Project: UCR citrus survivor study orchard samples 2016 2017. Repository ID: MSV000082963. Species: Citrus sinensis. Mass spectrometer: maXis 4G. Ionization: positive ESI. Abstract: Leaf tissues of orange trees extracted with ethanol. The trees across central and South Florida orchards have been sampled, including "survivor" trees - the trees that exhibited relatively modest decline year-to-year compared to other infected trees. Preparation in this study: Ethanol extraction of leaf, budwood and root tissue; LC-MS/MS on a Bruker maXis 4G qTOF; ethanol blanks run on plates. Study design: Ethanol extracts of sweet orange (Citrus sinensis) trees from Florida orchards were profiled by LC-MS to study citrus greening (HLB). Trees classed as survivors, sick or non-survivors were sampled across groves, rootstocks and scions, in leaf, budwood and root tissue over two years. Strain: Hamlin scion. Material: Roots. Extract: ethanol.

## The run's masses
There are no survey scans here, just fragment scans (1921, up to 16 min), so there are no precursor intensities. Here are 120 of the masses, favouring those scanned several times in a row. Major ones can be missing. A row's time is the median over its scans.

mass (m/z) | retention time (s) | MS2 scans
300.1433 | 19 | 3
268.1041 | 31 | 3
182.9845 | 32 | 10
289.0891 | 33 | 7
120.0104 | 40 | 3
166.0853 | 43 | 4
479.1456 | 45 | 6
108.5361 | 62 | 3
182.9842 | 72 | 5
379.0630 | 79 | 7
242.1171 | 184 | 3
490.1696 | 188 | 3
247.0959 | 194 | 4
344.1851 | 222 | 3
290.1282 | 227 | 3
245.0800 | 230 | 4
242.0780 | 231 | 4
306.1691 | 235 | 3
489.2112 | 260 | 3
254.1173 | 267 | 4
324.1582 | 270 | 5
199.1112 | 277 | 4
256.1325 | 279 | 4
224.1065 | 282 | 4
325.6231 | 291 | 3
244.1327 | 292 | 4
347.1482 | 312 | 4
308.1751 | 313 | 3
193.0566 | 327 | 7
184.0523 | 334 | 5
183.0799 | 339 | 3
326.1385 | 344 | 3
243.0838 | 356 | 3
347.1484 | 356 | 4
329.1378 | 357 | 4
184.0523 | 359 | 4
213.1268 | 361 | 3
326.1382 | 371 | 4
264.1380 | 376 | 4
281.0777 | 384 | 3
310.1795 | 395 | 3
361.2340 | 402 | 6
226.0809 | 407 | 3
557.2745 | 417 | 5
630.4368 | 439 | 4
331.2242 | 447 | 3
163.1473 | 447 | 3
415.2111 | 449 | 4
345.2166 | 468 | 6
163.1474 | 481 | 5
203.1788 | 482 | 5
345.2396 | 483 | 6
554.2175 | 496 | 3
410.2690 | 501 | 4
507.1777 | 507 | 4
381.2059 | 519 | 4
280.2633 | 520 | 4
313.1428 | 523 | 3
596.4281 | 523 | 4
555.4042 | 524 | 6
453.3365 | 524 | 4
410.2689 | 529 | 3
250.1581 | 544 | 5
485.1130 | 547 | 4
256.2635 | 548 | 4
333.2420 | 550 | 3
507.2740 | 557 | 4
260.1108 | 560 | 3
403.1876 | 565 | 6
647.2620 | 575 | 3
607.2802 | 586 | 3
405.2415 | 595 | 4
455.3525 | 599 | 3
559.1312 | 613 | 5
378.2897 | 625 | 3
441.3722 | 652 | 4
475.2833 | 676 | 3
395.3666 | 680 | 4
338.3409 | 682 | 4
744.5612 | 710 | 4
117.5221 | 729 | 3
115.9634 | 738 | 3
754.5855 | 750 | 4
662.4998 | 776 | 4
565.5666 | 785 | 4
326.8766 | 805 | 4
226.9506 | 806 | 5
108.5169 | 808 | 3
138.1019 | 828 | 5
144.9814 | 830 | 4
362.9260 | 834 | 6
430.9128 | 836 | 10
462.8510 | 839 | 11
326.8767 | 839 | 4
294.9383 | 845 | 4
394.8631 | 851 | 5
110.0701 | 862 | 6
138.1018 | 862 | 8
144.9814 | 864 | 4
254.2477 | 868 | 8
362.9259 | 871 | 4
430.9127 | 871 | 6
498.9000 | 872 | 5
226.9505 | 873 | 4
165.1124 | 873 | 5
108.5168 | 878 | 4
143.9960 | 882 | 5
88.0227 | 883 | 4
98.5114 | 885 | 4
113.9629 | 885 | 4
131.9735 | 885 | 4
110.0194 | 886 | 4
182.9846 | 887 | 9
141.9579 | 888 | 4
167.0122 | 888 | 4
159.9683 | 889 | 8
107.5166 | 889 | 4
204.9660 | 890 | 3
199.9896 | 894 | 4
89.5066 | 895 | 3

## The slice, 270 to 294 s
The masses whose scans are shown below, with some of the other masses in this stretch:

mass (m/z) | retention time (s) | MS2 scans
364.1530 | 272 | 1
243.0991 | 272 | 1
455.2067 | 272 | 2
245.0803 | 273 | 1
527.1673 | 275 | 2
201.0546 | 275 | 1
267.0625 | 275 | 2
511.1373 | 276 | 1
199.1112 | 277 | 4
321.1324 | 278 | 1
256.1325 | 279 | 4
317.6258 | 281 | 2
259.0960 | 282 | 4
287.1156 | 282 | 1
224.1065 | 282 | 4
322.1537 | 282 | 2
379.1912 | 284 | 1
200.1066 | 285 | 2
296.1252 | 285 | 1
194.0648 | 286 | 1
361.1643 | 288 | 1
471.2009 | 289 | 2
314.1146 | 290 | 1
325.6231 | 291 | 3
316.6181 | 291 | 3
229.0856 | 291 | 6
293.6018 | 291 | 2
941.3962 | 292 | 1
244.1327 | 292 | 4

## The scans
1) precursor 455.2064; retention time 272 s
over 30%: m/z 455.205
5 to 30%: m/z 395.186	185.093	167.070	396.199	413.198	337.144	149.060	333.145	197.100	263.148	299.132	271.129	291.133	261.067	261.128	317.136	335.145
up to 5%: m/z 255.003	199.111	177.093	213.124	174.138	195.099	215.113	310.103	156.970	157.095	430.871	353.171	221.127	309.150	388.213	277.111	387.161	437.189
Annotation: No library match. No formula scored well. Neutral losses: C2H2O to 413.198, C2H4O2 to 395.186, C6H10O4 to 309.150.

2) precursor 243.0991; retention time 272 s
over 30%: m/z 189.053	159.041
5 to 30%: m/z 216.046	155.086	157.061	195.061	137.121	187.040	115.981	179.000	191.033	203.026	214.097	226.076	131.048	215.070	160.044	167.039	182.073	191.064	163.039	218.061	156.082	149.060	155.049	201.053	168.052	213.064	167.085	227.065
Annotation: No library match. No formula scored well. Neutral losses: C3H6 to 201.053.

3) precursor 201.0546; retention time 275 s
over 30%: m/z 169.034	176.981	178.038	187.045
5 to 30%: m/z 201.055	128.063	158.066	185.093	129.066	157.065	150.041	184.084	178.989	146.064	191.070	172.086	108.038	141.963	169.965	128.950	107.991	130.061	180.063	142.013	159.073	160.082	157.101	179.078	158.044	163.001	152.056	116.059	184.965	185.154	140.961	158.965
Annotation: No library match. No formula scored well. Neutral losses: CO2 to 157.065.

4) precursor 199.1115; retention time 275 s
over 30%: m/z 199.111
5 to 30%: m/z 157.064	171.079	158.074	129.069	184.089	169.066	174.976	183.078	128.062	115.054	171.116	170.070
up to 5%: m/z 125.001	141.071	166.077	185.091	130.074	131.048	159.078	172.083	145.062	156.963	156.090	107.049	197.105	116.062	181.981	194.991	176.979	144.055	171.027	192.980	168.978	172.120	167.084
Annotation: Ion formula C14H15O+; adduct and structure open. Estimated probability 1.00.
Peaks: m/z 107.049 C7H7O+ (C7H8 lost); m/z 115.054 C9H7+ (C5H8O lost); m/z 129.069 C10H9+ (C4H6O lost); m/z 131.048 C9H7O+ (C5H8 lost); m/z 141.071 C11H9+ (C3H6O lost); m/z 157.064 C11H9O+ (C3H6 lost); m/z 167.084 C13H11+ (CH4O lost); m/z 169.066 C12H9O+ (C2H6 lost); m/z 171.079 C12H11O+ (C2H4 lost); m/z 171.116 C13H15+ (CO lost)

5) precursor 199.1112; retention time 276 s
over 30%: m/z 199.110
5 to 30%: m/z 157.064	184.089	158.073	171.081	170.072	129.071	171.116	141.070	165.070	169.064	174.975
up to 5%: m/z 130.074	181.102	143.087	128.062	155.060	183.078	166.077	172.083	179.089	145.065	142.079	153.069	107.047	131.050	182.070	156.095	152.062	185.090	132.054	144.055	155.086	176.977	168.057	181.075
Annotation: Ion formula C14H15O+; adduct and structure open. Estimated probability 1.00.
Peaks: m/z 129.071 C10H9+ (C4H6O lost); m/z 131.050 C9H7O+ (C5H8 lost); m/z 141.070 C11H9+ (C3H6O lost); m/z 143.087 C11H11+ (C3H4O lost); m/z 145.065 C10H9O+ (C4H6 lost); m/z 153.069 C12H9+ (C2H6O lost); m/z 155.086 C12H11+ (C2H4O lost); m/z 157.064 C11H9O+ (C3H6 lost); m/z 165.070 C13H9+; m/z 169.064 C12H9O+ (C2H6 lost); m/z 171.081 C12H11O+ (C2H4 lost); m/z 171.116 C13H15+ (CO lost); m/z 181.102 C14H13+ (H2O lost); m/z 199.110 C14H15O+ precursor

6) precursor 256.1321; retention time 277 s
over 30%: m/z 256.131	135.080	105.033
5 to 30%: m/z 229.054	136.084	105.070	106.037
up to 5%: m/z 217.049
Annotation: Ion formula C16H18NO2+; adduct and structure open. Estimated probability 1.00. Class: Benzene and substituted derivatives.
Peaks: m/z 105.033 C7H5O+; m/z 105.070 C8H9+; m/z 135.080 C9H11O+; m/z 256.131 C16H18NO2+ precursor

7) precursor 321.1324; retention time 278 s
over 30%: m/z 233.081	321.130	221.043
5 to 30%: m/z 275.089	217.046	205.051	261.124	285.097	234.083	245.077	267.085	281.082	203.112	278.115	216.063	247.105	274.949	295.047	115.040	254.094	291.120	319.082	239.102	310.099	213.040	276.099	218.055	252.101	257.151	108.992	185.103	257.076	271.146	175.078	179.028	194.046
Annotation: Best ion formula, uncertain: C17H21O6+. Estimated probability 0.54.
Peaks: m/z 115.040 C5H7O3+; m/z 213.040 C9H9O6+; m/z 221.043 C11H9O5+; m/z 233.081 C13H13O4+ (C4H8O2 lost); m/z 267.085 C13H15O6+ (C4H6 lost); m/z 275.089 C15H15O5+ (C2H6O lost); m/z 291.120 C16H19O5+ (CH2O lost); m/z 321.130 C17H21O6+ precursor

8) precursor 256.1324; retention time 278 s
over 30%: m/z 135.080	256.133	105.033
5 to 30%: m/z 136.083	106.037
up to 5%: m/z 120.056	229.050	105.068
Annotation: Ion formula C16H18NO2+; adduct and structure open. Estimated probability 1.00. Class: Benzene and substituted derivatives.
Peaks: m/z 105.033 C7H5O+; m/z 135.080 C9H11O+; m/z 256.133 C16H18NO2+ precursor

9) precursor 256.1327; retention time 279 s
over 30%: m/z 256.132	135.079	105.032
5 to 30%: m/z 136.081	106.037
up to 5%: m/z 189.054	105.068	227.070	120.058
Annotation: Ion formula C16H18NO2+; adduct and structure open. Estimated probability 1.00. Class: Benzene and substituted derivatives.
Peaks: m/z 105.032 C7H5O+; m/z 135.079 C9H11O+; m/z 256.132 C16H18NO2+ precursor

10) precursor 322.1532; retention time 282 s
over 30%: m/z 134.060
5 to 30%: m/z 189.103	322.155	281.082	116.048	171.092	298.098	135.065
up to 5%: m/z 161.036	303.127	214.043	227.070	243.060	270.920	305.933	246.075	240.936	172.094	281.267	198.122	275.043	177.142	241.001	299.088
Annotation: Likely formula C19H19N3O2 ([M+H]+, ion C19H20N3O2+). A better scan would help confirm this. Estimated probability 0.78.
Structure candidates for C19H19N3O2 [M+H]+, most likely first: CNc1ccccc1C(=O)Nc1cccc2c(CO)cc(C)nc12: 14%; CNc1ccccc1C(=O)N1Cc2[nH]c3ccccc3c2C(O)C1 (in silico): 4%; none of these: 82%
Peaks: m/z 116.048 C8H6N+; m/z 134.060 C8H8NO+; m/z 161.036 C8H5N2O2+; m/z 171.092 C11H11N2+; m/z 189.103 C11H13N2O+; m/z 322.155 C19H20N3O2+ precursor

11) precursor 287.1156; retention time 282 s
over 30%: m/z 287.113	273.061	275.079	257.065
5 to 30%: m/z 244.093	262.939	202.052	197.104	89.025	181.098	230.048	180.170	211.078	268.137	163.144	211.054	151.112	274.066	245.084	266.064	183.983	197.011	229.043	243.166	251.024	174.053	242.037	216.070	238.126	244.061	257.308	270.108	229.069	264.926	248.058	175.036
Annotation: Ion formula C17H16N2NaO+; adduct and structure open. This ion alone may not settle the call. Much of the strong signal is not assigned to this ion.

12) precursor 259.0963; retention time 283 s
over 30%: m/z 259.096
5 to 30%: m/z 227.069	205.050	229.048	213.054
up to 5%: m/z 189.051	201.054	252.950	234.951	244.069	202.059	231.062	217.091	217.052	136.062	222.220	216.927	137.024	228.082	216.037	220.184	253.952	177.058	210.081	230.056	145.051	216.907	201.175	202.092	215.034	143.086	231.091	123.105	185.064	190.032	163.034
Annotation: Ion formula C15H15O4+; adduct and structure open. Estimated probability 0.99.
Structure candidates, most likely first: 4-methoxy-8,8-dimethylpyrano[2,3-f]chromen-2-one, COc1cc(=O)oc2c3c(ccc12)OC(C)(C)C=C3 as [M+H]+: 6%; Alloxanthoxyletin, COc1cc2oc(=O)ccc2c2c1C=CC(C)(C)O2 as [M+H]+: 4%; COc1cc2ccc(=O)oc2c2c1OC(C)(C)C(O)C2 as [M+H-H2O]+: 4%; none of these: 86%
Peaks: m/z 137.024 C7H5O3+; m/z 143.086 C11H11+; m/z 145.051 C6H9O4+; m/z 201.054 C12H9O3+ (C3H6O lost); m/z 205.050 C11H9O4+ (C4H6 lost); m/z 213.054 C13H9O3+ (C2H6O lost); m/z 215.034 C12H7O4+ (C3H8 lost); m/z 227.069 C14H11O3+ (CH4O lost); m/z 229.048 C13H9O4+ (C2H6 lost); m/z 259.096 C15H15O4+ precursor

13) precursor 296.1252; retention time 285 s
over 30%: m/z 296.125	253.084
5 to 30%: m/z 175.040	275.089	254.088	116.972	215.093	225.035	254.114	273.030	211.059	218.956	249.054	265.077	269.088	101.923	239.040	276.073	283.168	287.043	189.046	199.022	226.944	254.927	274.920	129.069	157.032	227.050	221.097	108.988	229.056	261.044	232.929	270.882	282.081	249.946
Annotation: Best ion formula, uncertain: C16H19NNaO3+. A better scan would help confirm this.

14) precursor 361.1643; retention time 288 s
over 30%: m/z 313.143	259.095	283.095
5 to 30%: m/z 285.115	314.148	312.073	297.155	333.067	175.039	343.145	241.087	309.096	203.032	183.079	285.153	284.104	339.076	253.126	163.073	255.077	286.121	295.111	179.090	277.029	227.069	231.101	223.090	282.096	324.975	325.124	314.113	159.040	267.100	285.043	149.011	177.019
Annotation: Ion formula C20H25O6+; adduct and structure open. Estimated probability 0.93.
Peaks: m/z 175.039 C10H7O3+; m/z 177.019 C9H5O4+; m/z 179.090 C7H15O5+; m/z 183.079 C13H11O+; m/z 203.032 C11H7O4+; m/z 227.069 C14H11O3+; m/z 231.101 C14H15O3+; m/z 241.087 C15H13O3+; m/z 259.095 C15H15O4+; m/z 267.100 C17H15O3+; m/z 283.095 C17H15O4+; m/z 313.143 C19H21O4+ (CH4O2 lost)

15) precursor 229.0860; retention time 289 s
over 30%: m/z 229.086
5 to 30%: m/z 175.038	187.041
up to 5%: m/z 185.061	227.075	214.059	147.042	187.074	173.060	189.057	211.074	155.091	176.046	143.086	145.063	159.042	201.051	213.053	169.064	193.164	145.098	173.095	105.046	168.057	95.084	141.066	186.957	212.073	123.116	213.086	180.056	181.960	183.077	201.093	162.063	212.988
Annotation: Ion formula C14H13O3+; adduct and structure open. Estimated probability 1.00. Class: Coumarins and derivatives.
Structure candidates, most likely first: angenomalin, C=C(C)C1Cc2c(ccc3ccc(=O)oc23)O1 as [M+H]+: 14%; 2-prop-1-en-2-yl-2,3-dihydrofuro[2,3-g]chromen-6-one, C=C(C)C1Cc2cc3oc(=O)ccc3cc2O1 as [M+H]+: 5%; Marmesin, CC(C)(O)C1Cc2cc3ccc(=O)oc3cc2O1 as [M+H-H2O]+: 4%; none of these: 77%
Peaks: m/z 143.086 C11H11+ (C3H2O3 lost); m/z 147.042 C9H7O2+ (C5H6O lost); m/z 169.064 C12H9O+ (C2H4O2 lost); m/z 173.060 C11H9O2+ (C3H4O lost); m/z 173.095 C12H13O+ (C2O2 lost); m/z 175.038 C10H7O3+ (C4H6 lost); m/z 187.074 C12H11O2+ (C2H2O lost); m/z 211.074 C14H11O2+ (H2O lost); m/z 213.053 C13H9O3+ (CH4 lost); m/z 229.086 C14H13O3+ precursor

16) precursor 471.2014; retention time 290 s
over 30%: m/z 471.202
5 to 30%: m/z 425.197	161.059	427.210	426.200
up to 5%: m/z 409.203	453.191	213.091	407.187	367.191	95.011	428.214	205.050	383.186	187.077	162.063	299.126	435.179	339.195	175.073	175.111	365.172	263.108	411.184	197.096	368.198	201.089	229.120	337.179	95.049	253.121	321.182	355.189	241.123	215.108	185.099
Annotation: Formula C26H30O8, ion [M+H]+. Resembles Limonin (CC1(C)OC2CC(=O)OCC23C1CC(=O)C1(C)C3CCC2(C)C(c3ccoc3)OC(=O)C3OC321) but not peak for peak; possibly an isomer. Belongs to Prenol lipids.
Peaks: m/z 95.011 C5H3O2+; m/z 95.049 C6H7O+; m/z 161.059 C10H9O2+; m/z 187.077 C12H11O2+; m/z 197.096 C14H13O+; m/z 201.089 C13H13O2+; m/z 205.050 C11H9O4+; m/z 213.091 C14H13O2+; m/z 215.108 C14H15O2+; m/z 253.121 C17H17O2+; m/z 321.182 C22H25O2+; m/z 337.179 C22H25O3+; m/z 339.195 C22H27O3+; m/z 365.172 C23H25O4+; m/z 367.191 C23H27O4+; m/z 383.186 C23H27O5+ (C3H4O3 lost); m/z 407.187 C25H27O5+ (CH2O2 + H2O lost); m/z 409.203 C25H29O5+ (CH2O3 lost); m/z 425.197 C25H29O6+ (CH2O2 lost); m/z 427.210 C25H31O6+ (CO2 lost); m/z 435.179 C26H27O6+ (2 H2O lost); m/z 453.191 C26H29O7+ (H2O lost); m/z 471.202 C26H31O8+ precursor

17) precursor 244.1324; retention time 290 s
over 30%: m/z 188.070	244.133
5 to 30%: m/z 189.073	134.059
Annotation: Likely formula C15H17NO2 ([M+H]+, ion C15H18NO2+). Estimated probability 0.99. Class: Quinolines and derivatives.
Structure candidates for C15H17NO2 [M+H]+, most likely first: Cn1c(=O)c2c(c3ccccc31)OC(C)(C)CC2: 20%; none of these: 80%
Peaks: m/z 134.059 C8H8NO+; m/z 188.070 C11H10NO2+ (C4H8 lost); m/z 244.133 C15H18NO2+ precursor

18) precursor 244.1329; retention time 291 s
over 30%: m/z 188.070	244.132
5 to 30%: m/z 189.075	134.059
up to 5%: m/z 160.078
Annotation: Likely formula C15H17NO2 ([M+H]+, ion C15H18NO2+). Estimated probability 0.99. Class: Quinolines and derivatives.
Structure candidates for C15H17NO2 [M+H]+, most likely first: Cn1c(=O)c2c(c3ccccc31)OC(C)(C)CC2: 20%; none of these: 80%
Peaks: m/z 134.059 C8H8NO+; m/z 188.070 C11H10NO2+ (C4H8 lost); m/z 244.132 C15H18NO2+ precursor

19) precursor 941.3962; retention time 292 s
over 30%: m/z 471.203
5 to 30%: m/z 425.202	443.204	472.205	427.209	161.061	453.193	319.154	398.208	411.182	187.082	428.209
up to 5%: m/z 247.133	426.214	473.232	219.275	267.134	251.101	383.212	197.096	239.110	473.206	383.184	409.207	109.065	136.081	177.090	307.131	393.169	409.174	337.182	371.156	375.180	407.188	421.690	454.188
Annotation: Comes out with scan 16, and together they fit one molecule, C26H30O8, as [M+H]+ there and [2M+H]+ here. So this ion is probably C52H61O16+.
Peaks: m/z 161.061 C10H9O2+; m/z 247.133 C15H19O3+; m/z 319.154 C18H23O5+; m/z 411.182 C24H27O6+; m/z 425.202 C18H33O11+; m/z 427.209 C25H31O6+; m/z 443.204 C25H31O7+; m/z 473.232 C30H33O5+

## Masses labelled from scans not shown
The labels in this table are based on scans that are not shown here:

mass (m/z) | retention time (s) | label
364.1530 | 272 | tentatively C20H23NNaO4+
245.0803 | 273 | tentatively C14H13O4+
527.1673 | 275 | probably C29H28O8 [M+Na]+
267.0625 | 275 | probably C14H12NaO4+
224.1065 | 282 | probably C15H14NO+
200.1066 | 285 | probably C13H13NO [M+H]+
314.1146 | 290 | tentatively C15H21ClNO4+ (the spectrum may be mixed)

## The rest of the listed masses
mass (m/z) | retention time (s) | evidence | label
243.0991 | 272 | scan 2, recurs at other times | unknown (perhaps background, or a peak's tail)
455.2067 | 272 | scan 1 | unknown
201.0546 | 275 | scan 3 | unknown
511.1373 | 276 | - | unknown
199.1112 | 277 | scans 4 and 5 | C14H15O+
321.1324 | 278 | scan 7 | tentatively C17H21O6+
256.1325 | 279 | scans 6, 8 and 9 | C16H18NO2+
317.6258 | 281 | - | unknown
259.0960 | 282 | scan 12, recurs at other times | C15H15O4+ (perhaps background, or a peak's tail)
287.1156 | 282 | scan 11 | probably C17H16N2NaO+ (the spectrum may be mixed)
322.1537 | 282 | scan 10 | probably C19H19N3O2 [M+H]+
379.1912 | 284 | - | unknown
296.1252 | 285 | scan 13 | tentatively C16H19NNaO3+
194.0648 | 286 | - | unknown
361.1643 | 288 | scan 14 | C20H25O6+
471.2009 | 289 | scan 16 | tentatively Limonin or an isomer, C26H30O8 [M+H]+
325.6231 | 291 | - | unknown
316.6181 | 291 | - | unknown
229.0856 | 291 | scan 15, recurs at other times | C14H13O3+ (perhaps background, or a peak's tail)
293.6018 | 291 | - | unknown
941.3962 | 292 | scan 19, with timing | probably [2M+H]+ of the molecule that gives 471.2009 (tentatively Limonin or an isomer)
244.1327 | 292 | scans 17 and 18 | probably C15H17NO2 [M+H]+

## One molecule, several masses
- At 289 s, 2 masses probably come from one molecule, tentatively Limonin or an isomer (C26H30O8): 471.2009 [M+H]+ and 941.3962 [2M+H]+.